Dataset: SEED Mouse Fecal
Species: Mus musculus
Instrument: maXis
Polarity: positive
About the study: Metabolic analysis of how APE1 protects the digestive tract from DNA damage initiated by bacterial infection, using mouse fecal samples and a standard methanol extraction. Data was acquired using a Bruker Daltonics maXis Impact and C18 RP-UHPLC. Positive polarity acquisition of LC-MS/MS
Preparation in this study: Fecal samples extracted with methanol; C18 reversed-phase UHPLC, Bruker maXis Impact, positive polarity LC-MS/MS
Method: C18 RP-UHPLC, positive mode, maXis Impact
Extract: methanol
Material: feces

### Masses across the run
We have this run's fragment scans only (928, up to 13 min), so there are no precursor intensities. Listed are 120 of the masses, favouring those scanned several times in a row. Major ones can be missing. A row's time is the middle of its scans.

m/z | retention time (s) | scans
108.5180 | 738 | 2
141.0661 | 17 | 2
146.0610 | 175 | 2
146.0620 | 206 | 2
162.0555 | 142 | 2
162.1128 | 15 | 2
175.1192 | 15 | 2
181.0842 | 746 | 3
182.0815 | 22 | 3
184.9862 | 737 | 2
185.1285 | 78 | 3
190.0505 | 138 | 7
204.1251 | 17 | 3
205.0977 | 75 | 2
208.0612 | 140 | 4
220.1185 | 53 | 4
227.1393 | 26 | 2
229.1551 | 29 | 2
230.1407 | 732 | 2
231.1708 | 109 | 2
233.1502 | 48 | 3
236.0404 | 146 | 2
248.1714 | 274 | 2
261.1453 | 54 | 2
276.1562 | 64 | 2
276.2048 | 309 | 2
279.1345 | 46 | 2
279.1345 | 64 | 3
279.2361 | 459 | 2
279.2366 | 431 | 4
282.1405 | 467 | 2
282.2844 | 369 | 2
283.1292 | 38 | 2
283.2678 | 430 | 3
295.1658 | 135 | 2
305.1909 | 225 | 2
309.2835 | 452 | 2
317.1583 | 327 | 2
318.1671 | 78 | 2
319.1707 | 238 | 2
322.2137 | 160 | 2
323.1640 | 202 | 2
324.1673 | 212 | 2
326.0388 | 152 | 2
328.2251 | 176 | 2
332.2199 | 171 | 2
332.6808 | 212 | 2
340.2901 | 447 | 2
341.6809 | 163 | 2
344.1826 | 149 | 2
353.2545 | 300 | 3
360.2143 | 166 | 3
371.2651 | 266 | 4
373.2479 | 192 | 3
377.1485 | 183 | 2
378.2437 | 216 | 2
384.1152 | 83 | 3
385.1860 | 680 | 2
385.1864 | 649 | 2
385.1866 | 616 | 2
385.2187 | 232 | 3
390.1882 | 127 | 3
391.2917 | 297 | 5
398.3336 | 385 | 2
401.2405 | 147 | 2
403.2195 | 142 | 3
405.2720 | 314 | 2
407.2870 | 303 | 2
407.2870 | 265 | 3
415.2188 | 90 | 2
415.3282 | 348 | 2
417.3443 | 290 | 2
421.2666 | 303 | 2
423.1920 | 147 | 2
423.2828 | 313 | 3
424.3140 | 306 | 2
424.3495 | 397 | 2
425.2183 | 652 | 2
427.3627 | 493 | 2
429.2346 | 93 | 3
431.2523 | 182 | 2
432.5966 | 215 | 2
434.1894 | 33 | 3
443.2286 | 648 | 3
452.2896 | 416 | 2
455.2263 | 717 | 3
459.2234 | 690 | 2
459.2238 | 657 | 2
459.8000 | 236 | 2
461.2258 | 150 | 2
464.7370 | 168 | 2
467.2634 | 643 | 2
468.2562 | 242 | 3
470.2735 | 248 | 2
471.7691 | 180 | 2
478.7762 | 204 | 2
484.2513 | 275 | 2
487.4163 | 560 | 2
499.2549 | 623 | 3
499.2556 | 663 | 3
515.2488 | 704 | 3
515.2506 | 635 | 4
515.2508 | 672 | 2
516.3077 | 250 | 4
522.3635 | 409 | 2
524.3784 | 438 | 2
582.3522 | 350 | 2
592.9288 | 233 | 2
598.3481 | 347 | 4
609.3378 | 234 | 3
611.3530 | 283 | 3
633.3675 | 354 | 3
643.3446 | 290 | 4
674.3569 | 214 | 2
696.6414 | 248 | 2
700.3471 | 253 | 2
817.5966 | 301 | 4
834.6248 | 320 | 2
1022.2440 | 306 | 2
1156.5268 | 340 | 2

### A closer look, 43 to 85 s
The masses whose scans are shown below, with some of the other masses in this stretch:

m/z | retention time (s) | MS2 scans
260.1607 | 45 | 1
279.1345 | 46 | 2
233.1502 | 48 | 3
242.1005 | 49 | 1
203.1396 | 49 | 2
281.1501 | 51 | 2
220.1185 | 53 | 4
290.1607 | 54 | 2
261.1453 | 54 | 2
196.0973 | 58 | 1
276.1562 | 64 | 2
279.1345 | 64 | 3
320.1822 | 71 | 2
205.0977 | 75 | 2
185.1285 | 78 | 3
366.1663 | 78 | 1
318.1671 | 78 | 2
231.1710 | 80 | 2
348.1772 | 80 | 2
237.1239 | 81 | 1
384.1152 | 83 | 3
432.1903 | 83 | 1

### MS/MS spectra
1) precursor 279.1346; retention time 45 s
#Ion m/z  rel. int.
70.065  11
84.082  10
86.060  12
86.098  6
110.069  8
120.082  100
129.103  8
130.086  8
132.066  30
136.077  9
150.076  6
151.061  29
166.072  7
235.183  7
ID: C14H19N2O4+; most likely C14H18N2O4 as [M+H]+. No structure assigned. Class: Carboxylic acids and derivatives. This scan alone may not settle the call.
Structure candidates for C14H18N2O4 [M+H]+, most likely first:
- NC(Cc1ccccc1)C(=O)N1CC(O)CC1C(=O)O, p=0.07
- prolyltyrosine, O=C(O)C(Cc1ccc(O)cc1)NC(=O)C1CCCN1, p=0.04
- something else, p=0.89
Peak formulas, by exact mass:
- 70.065 = C4H8N+
- 84.082 = C5H10N+
- 86.060 = C4H8NO+
- 86.098 = C5H12N+
- 120.082 = C8H10N+
- 129.103 = C6H13N2O+
- 130.086 = C6H12NO2+
- 132.066 = C5H10NO3+
- 136.077 = C8H10NO+
- 150.076 = C5H12NO4+

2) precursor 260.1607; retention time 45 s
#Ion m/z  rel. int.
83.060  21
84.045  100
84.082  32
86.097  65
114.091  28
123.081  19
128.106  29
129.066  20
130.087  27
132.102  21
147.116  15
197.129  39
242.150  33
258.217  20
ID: C11H22N3O4+; most likely C11H21N3O4 as [M+H]+. No structure assigned. Class: Carboxylic acids and derivatives.
Peak formulas, by exact mass:
- 83.060 = C4H7N2+
- 84.045 = C4H6NO+
- 84.082 = C5H10N+
- 86.097 = C5H12N+
- 114.091 = C6H12NO+
- 123.081 = C8H11O+
- 128.106 = C7H14NO+
- 129.066 = C5H9N2O2+
- 130.087 = C6H12NO2+
- 132.102 = C6H14NO2+
- 197.129 = C10H17N2O2+
- 242.150 = C11H20N3O3+

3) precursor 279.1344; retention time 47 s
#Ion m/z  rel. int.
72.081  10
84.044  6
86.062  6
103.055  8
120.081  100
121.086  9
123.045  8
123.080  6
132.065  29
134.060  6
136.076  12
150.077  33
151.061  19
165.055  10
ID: C14H19N2O4+; most likely C14H18N2O4 as [M+H]+. No structure assigned. This scan alone may not settle the call.
Structure candidates for C14H18N2O4 [M+H]+, most likely first:
- NC(Cc1ccccc1)C(=O)N1CC(O)CC1C(=O)O, p=0.07
- prolyltyrosine, O=C(O)C(Cc1ccc(O)cc1)NC(=O)C1CCCN1, p=0.04
- something else, p=0.89
Peak formulas, by exact mass:
- 72.081 = C4H10N+
- 84.044 = C4H6NO+
- 86.062 = C4H8NO+
- 103.055 = C8H7+
- 120.081 = C8H10N+
- 123.045 = C7H7O2+
- 123.080 = C8H11O+
- 132.065 = C5H10NO3+
- 134.060 = C8H8NO+
- 136.076 = C8H10NO+
- 150.077 = C5H12NO4+
- 165.055 = C9H9O3+

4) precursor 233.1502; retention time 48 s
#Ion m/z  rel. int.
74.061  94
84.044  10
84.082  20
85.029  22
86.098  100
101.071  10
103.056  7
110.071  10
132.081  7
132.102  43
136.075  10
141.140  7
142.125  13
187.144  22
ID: Formula C10H20N2O4, ion [M+H]+. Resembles Threonylleucine (CC(C)CC(NC(=O)C(N)C(C)O)C(=O)O) but not peak for peak; possibly an isomer. Could also be Thr-Ile (CCC(C)C(NC(=O)C(N)C(C)O)C(=O)O).
Peak formulas, by exact mass:
- 74.061 = C3H8NO+
- 84.044 = C4H6NO+
- 84.082 = C5H10N+
- 86.098 = C5H12N+
- 101.071 = C4H9N2O+
- 132.102 = C6H14NO2+
- 142.125 = C8H16NO+
- 187.144 = C9H19N2O2+

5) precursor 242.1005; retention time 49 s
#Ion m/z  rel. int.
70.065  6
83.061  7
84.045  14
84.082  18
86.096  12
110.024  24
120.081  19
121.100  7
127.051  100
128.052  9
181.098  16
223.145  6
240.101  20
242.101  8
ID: [M+Na]+ of C9H17NO5, probably pantothenic acid, CC(C)(CO)C(O)C(=O)NCCC(=O)O. This ion alone may not settle the call.
Peak formulas, by exact mass:
- 70.065 = C4H8N+
- 84.045 = C4H6NO+
- 84.082 = C5H10N+
- 86.096 = C5H12N+
- 120.081 = C8H10N+
- 242.101 = precursor

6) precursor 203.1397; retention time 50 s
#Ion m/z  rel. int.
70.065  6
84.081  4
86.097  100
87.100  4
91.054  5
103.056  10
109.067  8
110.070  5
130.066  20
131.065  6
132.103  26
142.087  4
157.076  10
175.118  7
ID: Ion formula C9H19N2O3+; adduct and structure open.
Structure candidates for C9H18N2O3 [M+H]+, most likely first:
- Ala-Ile, CCC(C)C(NC(=O)C(C)N)C(=O)O, p=0.12
- Ala-Leu, CC(C)CC(NC(=O)C(C)N)C(=O)O, p=0.06
- something else, p=0.82
Peak formulas, by exact mass:
- 70.065 = C4H8N+
- 84.081 = C5H10N+
- 86.097 = C5H12N+
- 91.054 = C7H7+
- 103.056 = C8H7+
- 109.067 = C7H9O+
- 132.103 = C6H14NO2+
- 142.087 = C7H12NO2+

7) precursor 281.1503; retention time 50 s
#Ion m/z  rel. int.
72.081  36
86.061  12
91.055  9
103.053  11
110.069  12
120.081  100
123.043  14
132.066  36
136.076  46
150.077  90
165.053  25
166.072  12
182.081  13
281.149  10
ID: [M+H]+ of C14H20N2O4; a weak lead is Val-Tyr, CC(C)C(N)C(=O)NC(Cc1ccc(O)cc1)C(=O)O or something close to it.
Structure candidates for C14H20N2O4 [M+H]+, most likely first:
- Val-Tyr, CC(C)C(N)C(=O)NC(Cc1ccc(O)cc1)C(=O)O, p=0.21
- CCCC(N)C(=O)NC(Cc1ccc(O)cc1)C(=O)O, p=0.10
- something else, p=0.69
Peak formulas, by exact mass:
- 72.081 = C4H10N+
- 86.061 = C4H8NO+
- 91.055 = C7H7+
- 103.053 = C8H7+
- 120.081 = C8H10N+
- 123.043 = C7H7O2+
- 132.066 = C5H10NO3+
- 136.076 = C8H10NO+
- 150.077 = C5H12NO4+
- 182.081 = C9H12NO3+
- 281.149 = precursor

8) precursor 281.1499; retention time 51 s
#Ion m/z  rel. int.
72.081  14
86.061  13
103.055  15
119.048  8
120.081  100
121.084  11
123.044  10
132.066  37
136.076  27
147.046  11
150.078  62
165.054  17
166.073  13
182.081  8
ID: C14H21N2O4+; most likely C14H20N2O4 as [M+H]+. No structure assigned.
Peak formulas, by exact mass:
- 72.081 = C4H10N+
- 86.061 = C4H8NO+
- 103.055 = C8H7+
- 119.048 = C8H7O+
- 120.081 = C8H10N+
- 123.044 = C7H7O2+
- 132.066 = C5H10NO3+
- 136.076 = C8H10NO+
- 147.046 = C9H7O2+
- 150.078 = C5H12NO4+
- 165.054 = C9H9O3+
- 182.081 = C9H12NO3+

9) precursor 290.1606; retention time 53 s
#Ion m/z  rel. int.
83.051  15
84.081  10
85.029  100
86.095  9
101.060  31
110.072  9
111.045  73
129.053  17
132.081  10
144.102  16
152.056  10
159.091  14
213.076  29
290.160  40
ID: Fragments are those of a acylcarnitine. Mass fits CAR 6:1;O2, C13H23NO6, as [M+H]+. The places of the oxygens and of any double bond are not determined.
Peak formulas, by exact mass:
- 83.051 = C5H7O+
- 84.081 = C5H10N+
- 85.029 = C4H5O2+
- 86.095 = C5H12N+
- 101.060 = C5H9O2+
- 111.045 = C6H7O2+
- 129.053 = C6H9O3+
- 132.081 = C9H10N+
- 144.102 = C7H14NO2+
- 152.056 = C4H10NO5+
- 213.076 = C10H13O5+
- 290.160 = precursor

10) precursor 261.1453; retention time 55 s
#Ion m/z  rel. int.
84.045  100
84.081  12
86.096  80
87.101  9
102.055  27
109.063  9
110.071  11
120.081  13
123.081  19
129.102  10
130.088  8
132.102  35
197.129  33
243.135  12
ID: C11H21N2O5+; most likely C11H20N2O5 as [M+H]+. No structure assigned.
Structure candidates for C11H20N2O5 [M+H]+, most likely first:
- Glu-Leu, CC(C)CC(NC(=O)C(N)CCC(=O)O)C(=O)O, p=0.50
- glutamylisoleucine, CCC(C)C(NC(=O)C(N)CCC(=O)O)C(=O)O, p=0.04
- something else, p=0.46
Peak formulas, by exact mass:
- 84.045 = C4H6NO+
- 84.081 = C5H10N+
- 86.096 = C5H12N+
- 102.055 = C4H8NO2+
- 109.063 = C2H9N2O3+
- 120.081 = C8H10N+
- 123.081 = C8H11O+
- 129.102 = C6H13N2O+
- 130.088 = C6H12NO2+
- 132.102 = C6H14NO2+
- 197.129 = C10H17N2O2+
- 243.135 = C11H19N2O4+

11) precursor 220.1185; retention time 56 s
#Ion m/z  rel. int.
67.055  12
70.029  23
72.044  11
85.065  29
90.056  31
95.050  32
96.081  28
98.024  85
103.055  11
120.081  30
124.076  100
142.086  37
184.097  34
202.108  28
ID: Comes out with scan 5, and together they fit one molecule, C9H17NO5, as [M+Na]+ there and [M+H]+ here. Tentative: pantothenic acid (C9H17NO5, [M+H]+), CC(C)(CO)C(O)C(=O)NCCC(=O)O, or a close isomer.
Peak formulas, by exact mass:
- 70.029 = C3H4NO+
- 72.044 = C3H6NO+
- 85.065 = C5H9O+
- 90.056 = C3H8NO2+
- 95.050 = C6H7O+
- 96.081 = C6H10N+
- 98.024 = C4H4NO2+
- 124.076 = C7H10NO+
- 142.086 = C7H12NO2+
- 184.097 = C9H14NO3+
- 202.108 = C9H16NO4+

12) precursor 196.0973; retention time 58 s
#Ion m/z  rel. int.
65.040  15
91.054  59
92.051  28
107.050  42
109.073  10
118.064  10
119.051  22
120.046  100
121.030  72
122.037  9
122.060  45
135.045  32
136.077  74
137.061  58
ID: [M+H]+ of C10H13NO3, probably Tyrosine methyl ester, COC(=O)C(N)Cc1ccc(O)cc1. This scan alone may not settle the call.
Structure candidates for C10H13NO3 [M+H]+, most likely first:
- Tyrosine methyl ester, COC(=O)C(N)Cc1ccc(O)cc1, p=0.76
- something else, p=0.24
Peak formulas, by exact mass:
- 65.040 = C5H5+
- 91.054 = C7H7+ benzyl/tropylium
- 92.051 = C6H6N+
- 107.050 = C7H7O+ hydroxybenzyl
- 119.051 = C8H7O+
- 120.046 = C7H6NO+
- 121.030 = C7H5O2+
- 122.060 = C7H8NO+
- 135.045 = C8H7O2+
- 136.077 = C8H10NO+ tyrosine immonium
- 137.061 = C8H9O2+

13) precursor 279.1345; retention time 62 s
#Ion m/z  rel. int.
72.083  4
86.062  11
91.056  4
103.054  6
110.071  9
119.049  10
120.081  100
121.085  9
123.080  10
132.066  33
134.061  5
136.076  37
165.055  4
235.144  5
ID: [M+H]+ of C14H18N2O4; a weak lead is tyrosyl-proline, NC(Cc1ccc(O)cc1)C(=O)N1CCCC1C(=O)O or something close to it. Class: Carboxylic acids and derivatives.
Peak formulas, by exact mass:
- 72.083 = C4H10N+
- 91.056 = C7H7+
- 103.054 = C8H7+
- 119.049 = C8H7O+
- 120.081 = C8H10N+
- 123.080 = C8H11O+
- 132.066 = C5H10NO3+
- 134.061 = C8H8NO+
- 136.076 = C8H10NO+
- 165.055 = C9H9O3+
- 235.144 = C13H19N2O2+

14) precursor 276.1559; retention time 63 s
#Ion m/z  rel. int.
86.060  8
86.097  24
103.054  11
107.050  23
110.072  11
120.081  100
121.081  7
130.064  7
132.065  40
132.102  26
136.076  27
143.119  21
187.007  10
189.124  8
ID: C11H22N3O5+; most likely C11H21N3O5 as [M+H]+. No structure assigned. This scan alone may not settle the call.
Structure candidates for C11H21N3O5 [M+H]+, most likely first:
- Ser-Gly-Ile, CCC(C)C(NC(=O)CNC(=O)C(N)CO)C(=O)O, p=0.09
- Ser-Gly-Leu, CC(C)CC(NC(=O)CNC(=O)C(N)CO)C(=O)O, p=0.06
- something else, p=0.85
Peak formulas, by exact mass:
- 86.060 = C4H8NO+
- 86.097 = C5H12N+
- 103.054 = C8H7+
- 107.050 = C7H7O+
- 110.072 = C5H8N3+
- 120.081 = C8H10N+
- 132.065 = C5H10NO3+
- 132.102 = C6H14NO2+
- 136.076 = C8H10NO+
- 143.119 = C7H15N2O+
- 189.124 = C8H17N2O3+

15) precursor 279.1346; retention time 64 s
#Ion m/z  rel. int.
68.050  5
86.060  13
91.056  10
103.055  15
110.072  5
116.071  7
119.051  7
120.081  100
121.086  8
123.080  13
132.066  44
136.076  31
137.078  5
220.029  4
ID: [M+H]+ of C14H18N2O4; a weak lead is tyrosyl-proline, NC(Cc1ccc(O)cc1)C(=O)N1CCCC1C(=O)O or something close to it. Class: Carboxylic acids and derivatives.
Peak formulas, by exact mass:
- 68.050 = C4H6N+
- 86.060 = C4H8NO+
- 91.056 = C7H7+
- 103.055 = C8H7+
- 116.071 = C5H10NO2+
- 119.051 = C8H7O+
- 120.081 = C8H10N+
- 123.080 = C8H11O+
- 132.066 = C5H10NO3+
- 136.076 = C8H10NO+

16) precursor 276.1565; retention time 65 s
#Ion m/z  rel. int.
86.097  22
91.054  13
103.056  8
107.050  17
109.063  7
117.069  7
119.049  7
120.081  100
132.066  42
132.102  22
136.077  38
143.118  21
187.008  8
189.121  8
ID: C11H22N3O5+; most likely C11H21N3O5 as [M+H]+. No structure assigned. This scan alone may not settle the call.
Structure candidates for C11H21N3O5 [M+H]+, most likely first:
- Ser-Gly-Ile, CCC(C)C(NC(=O)CNC(=O)C(N)CO)C(=O)O, p=0.09
- Ser-Gly-Leu, CC(C)CC(NC(=O)CNC(=O)C(N)CO)C(=O)O, p=0.06
- something else, p=0.85
Peak formulas, by exact mass:
- 86.097 = C5H12N+
- 91.054 = C7H7+
- 103.056 = C8H7+
- 107.050 = C7H7O+
- 117.069 = C9H9+
- 119.049 = C8H7O+
- 120.081 = C8H10N+
- 132.066 = C5H10NO3+
- 132.102 = C6H14NO2+
- 136.077 = C8H10NO+
- 143.118 = C7H15N2O+

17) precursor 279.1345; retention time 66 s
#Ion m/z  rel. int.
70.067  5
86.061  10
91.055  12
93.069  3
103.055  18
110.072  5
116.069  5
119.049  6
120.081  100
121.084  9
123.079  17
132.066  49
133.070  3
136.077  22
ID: [M+H]+ of C14H18N2O4; a weak lead is tyrosyl-proline, NC(Cc1ccc(O)cc1)C(=O)N1CCCC1C(=O)O or something close to it. Class: Carboxylic acids and derivatives.
Peak formulas, by exact mass:
- 70.067 = C4H8N+
- 86.061 = C4H8NO+
- 91.055 = C7H7+
- 103.055 = C8H7+
- 119.049 = C8H7O+
- 120.081 = C8H10N+
- 123.079 = C8H11O+
- 132.066 = C5H10NO3+
- 136.077 = C8H10NO+

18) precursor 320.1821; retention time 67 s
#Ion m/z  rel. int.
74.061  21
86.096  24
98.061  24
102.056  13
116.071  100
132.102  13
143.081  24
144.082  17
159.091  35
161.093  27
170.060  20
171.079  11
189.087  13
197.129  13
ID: C13H26N3O6+; most likely C13H25N3O6 as [M+H]+. No structure assigned.
Structure candidates for C13H25N3O6 [M+H]+, most likely first:
- Ser-Thr-Ile, CCC(C)C(NC(=O)C(NC(=O)C(N)CO)C(C)O)C(=O)O, p=0.14
- Ser-Thr-Leu, CC(C)CC(NC(=O)C(NC(=O)C(N)CO)C(C)O)C(=O)O, p=0.12
- something else, p=0.74
Peak formulas, by exact mass:
- 74.061 = C3H8NO+
- 86.096 = C5H12N+
- 98.061 = C5H8NO+
- 102.056 = C4H8NO2+
- 116.071 = C5H10NO2+
- 132.102 = C6H14NO2+
- 143.081 = C6H11N2O2+
- 144.082 = C10H10N+
- 159.091 = C10H11N2+
- 161.093 = C6H13N2O3+
- 170.060 = C11H8NO+
- 171.079 = C7H11N2O3+
- 189.087 = C7H13N2O4+
- 197.129 = C10H17N2O2+

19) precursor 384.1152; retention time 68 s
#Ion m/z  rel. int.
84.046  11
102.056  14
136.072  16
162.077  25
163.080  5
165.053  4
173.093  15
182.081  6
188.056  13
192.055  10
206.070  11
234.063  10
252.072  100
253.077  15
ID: C14H17N5O8, [M+H]+: S-N6-succinyladenosine or an isomer (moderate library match). O=C(O)CC(Nc1ncnc2c1ncn2C1OC(CO)C(O)C1O)C(=O)O

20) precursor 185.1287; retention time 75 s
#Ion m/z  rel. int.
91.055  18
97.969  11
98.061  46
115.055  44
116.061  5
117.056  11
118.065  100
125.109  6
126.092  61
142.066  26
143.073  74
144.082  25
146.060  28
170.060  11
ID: Best ion formula, uncertain: C9H17N2O2+.

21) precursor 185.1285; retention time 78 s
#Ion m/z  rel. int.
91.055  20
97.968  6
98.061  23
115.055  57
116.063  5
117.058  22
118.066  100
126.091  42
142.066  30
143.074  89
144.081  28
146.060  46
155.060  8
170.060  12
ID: Best ion formula, uncertain: C9H17N2O2+. Much of the strong signal is not assigned to this ion.

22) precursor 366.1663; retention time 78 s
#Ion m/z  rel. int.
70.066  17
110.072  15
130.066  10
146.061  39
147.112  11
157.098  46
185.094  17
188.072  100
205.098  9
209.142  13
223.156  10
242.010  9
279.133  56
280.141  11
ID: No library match. Candidate ion formulas, none certain: C17H24N3O6+ 0.18. Small ions: 147.112 C6H15N2O2+, 70.066 C4H8N+. Possible markers: 70.066 (proline immonium).

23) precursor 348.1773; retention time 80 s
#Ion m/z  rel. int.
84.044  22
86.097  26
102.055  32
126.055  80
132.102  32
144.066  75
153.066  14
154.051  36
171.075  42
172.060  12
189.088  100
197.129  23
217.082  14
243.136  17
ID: C14H26N3O7+; most likely C14H25N3O7 as [M+H]+. No structure assigned.
Structure candidates for C14H25N3O7 [M+H]+, most likely first:
- Ser-Glu-Leu, CC(C)CC(NC(=O)C(CCC(=O)O)NC(=O)C(N)CO)C(=O)O, p=0.12
- Ser-Glu-Ile, CCC(C)C(NC(=O)C(CCC(=O)O)NC(=O)C(N)CO)C(=O)O, p=0.10
- something else, p=0.78
Peak formulas, by exact mass:
- 84.044 = C4H6NO+
- 86.097 = C5H12N+
- 102.055 = C4H8NO2+
- 126.055 = C6H8NO2+
- 132.102 = C6H14NO2+
- 144.066 = C6H10NO3+
- 153.066 = C7H9N2O2+
- 154.051 = C7H8NO3+
- 172.060 = C7H10NO4+
- 189.088 = C7H13N2O4+
- 197.129 = C10H17N2O2+
- 217.082 = C8H13N2O5+
- 243.136 = C11H19N2O4+

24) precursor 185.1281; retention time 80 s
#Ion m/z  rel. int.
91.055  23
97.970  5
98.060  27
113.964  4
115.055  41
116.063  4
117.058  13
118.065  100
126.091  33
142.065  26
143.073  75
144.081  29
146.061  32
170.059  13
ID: Best ion formula, uncertain: C9H17N2O2+. Much of the strong signal is not assigned to this ion.

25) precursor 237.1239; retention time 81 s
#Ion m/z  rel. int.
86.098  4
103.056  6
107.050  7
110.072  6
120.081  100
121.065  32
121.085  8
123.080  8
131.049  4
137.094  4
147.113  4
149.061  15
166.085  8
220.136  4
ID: C12H17N2O3+; most likely C12H16N2O3 as [M+H]+. No structure assigned. This scan alone may not settle the call.
Structure candidates for C12H16N2O3 [M+H]+, most likely first:
- Ala-phe, CC(N)C(=O)NC(Cc1ccccc1)C(=O)O, p=0.28
- beta-Ala-Phe, NCCC(=O)NC(Cc1ccccc1)C(=O)O, p=0.06
- something else, p=0.66
Peak formulas, by exact mass:
- 103.056 = C8H7+
- 107.050 = C7H7O+
- 120.081 = C8H10N+
- 121.065 = C8H9O+
- 123.080 = C8H11O+
- 131.049 = C9H7O+
- 149.061 = C9H9O2+
- 166.085 = C9H12NO2+

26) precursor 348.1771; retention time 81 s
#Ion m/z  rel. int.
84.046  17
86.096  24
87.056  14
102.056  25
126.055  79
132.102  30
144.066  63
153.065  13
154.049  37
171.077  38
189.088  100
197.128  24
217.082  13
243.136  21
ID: C14H26N3O7+; most likely C14H25N3O7 as [M+H]+. No structure assigned.
Structure candidates for C14H25N3O7 [M+H]+, most likely first:
- Ser-Glu-Leu, CC(C)CC(NC(=O)C(CCC(=O)O)NC(=O)C(N)CO)C(=O)O, p=0.12
- Ser-Glu-Ile, CCC(C)C(NC(=O)C(CCC(=O)O)NC(=O)C(N)CO)C(=O)O, p=0.10
- something else, p=0.78
Peak formulas, by exact mass:
- 84.046 = C4H6NO+
- 86.096 = C5H12N+
- 87.056 = C3H7N2O+
- 102.056 = C4H8NO2+
- 126.055 = C6H8NO2+
- 132.102 = C6H14NO2+
- 144.066 = C6H10NO3+
- 153.065 = C7H9N2O2+
- 154.049 = C7H8NO3+
- 171.077 = C7H11N2O3+
- 189.088 = C7H13N2O4+
- 197.128 = C10H17N2O2+
- 217.082 = C8H13N2O5+
- 243.136 = C11H19N2O4+

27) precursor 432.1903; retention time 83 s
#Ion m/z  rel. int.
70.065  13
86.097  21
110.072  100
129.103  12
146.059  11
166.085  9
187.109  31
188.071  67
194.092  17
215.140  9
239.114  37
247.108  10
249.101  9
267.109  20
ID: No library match. No formula scored well. Small ions: 86.097 C5H12N+, 70.065 C4H8N+. Possible markers: 86.097 (leucine or isoleucine immonium).

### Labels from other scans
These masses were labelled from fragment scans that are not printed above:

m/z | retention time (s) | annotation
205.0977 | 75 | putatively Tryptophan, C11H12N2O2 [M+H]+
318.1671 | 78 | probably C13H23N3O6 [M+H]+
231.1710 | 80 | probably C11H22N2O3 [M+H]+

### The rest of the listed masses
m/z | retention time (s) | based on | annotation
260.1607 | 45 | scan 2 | probably C11H21N3O4 [M+H]+
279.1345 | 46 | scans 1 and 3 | probably C14H18N2O4 [M+H]+
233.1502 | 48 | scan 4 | tentatively Threonylleucine or an isomer, C10H20N2O4 [M+H]+
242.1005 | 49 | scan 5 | likely pantothenic acid, C9H17NO5 [M+Na]+
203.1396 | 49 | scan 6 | C9H19N2O3+
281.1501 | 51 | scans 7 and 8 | tentatively Val-Tyr or an isomer, C14H20N2O4 [M+H]+
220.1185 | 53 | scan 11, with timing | probably [M+H]+ of the molecule that gives 242.1005 (likely pantothenic acid)
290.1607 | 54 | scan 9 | CAR 6:1;O2, C13H23NO6 [M+H]+
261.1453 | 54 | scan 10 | probably C11H20N2O5 [M+H]+
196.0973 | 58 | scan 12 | likely Tyrosine methyl ester, C10H13NO3 [M+H]+
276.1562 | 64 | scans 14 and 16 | probably C11H21N3O5 [M+H]+
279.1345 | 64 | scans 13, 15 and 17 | tentatively tyrosyl-proline or an isomer, C14H18N2O4 [M+H]+
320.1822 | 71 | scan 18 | probably C13H25N3O6 [M+H]+
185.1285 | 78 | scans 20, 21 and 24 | tentatively C9H17N2O2+
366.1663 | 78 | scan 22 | unknown
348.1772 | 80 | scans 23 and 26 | probably C14H25N3O7 [M+H]+
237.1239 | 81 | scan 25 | probably C12H16N2O3 [M+H]+
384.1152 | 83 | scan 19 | tentatively S-N6-succinyladenosine or an isomer, C14H17N5O8 [M+H]+
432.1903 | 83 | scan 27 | unknown

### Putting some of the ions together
- At 49 s, 2 masses probably come from one molecule, likely pantothenic acid (C9H17NO5): 242.1005 [M+Na]+ and 220.1185 [M+H]+.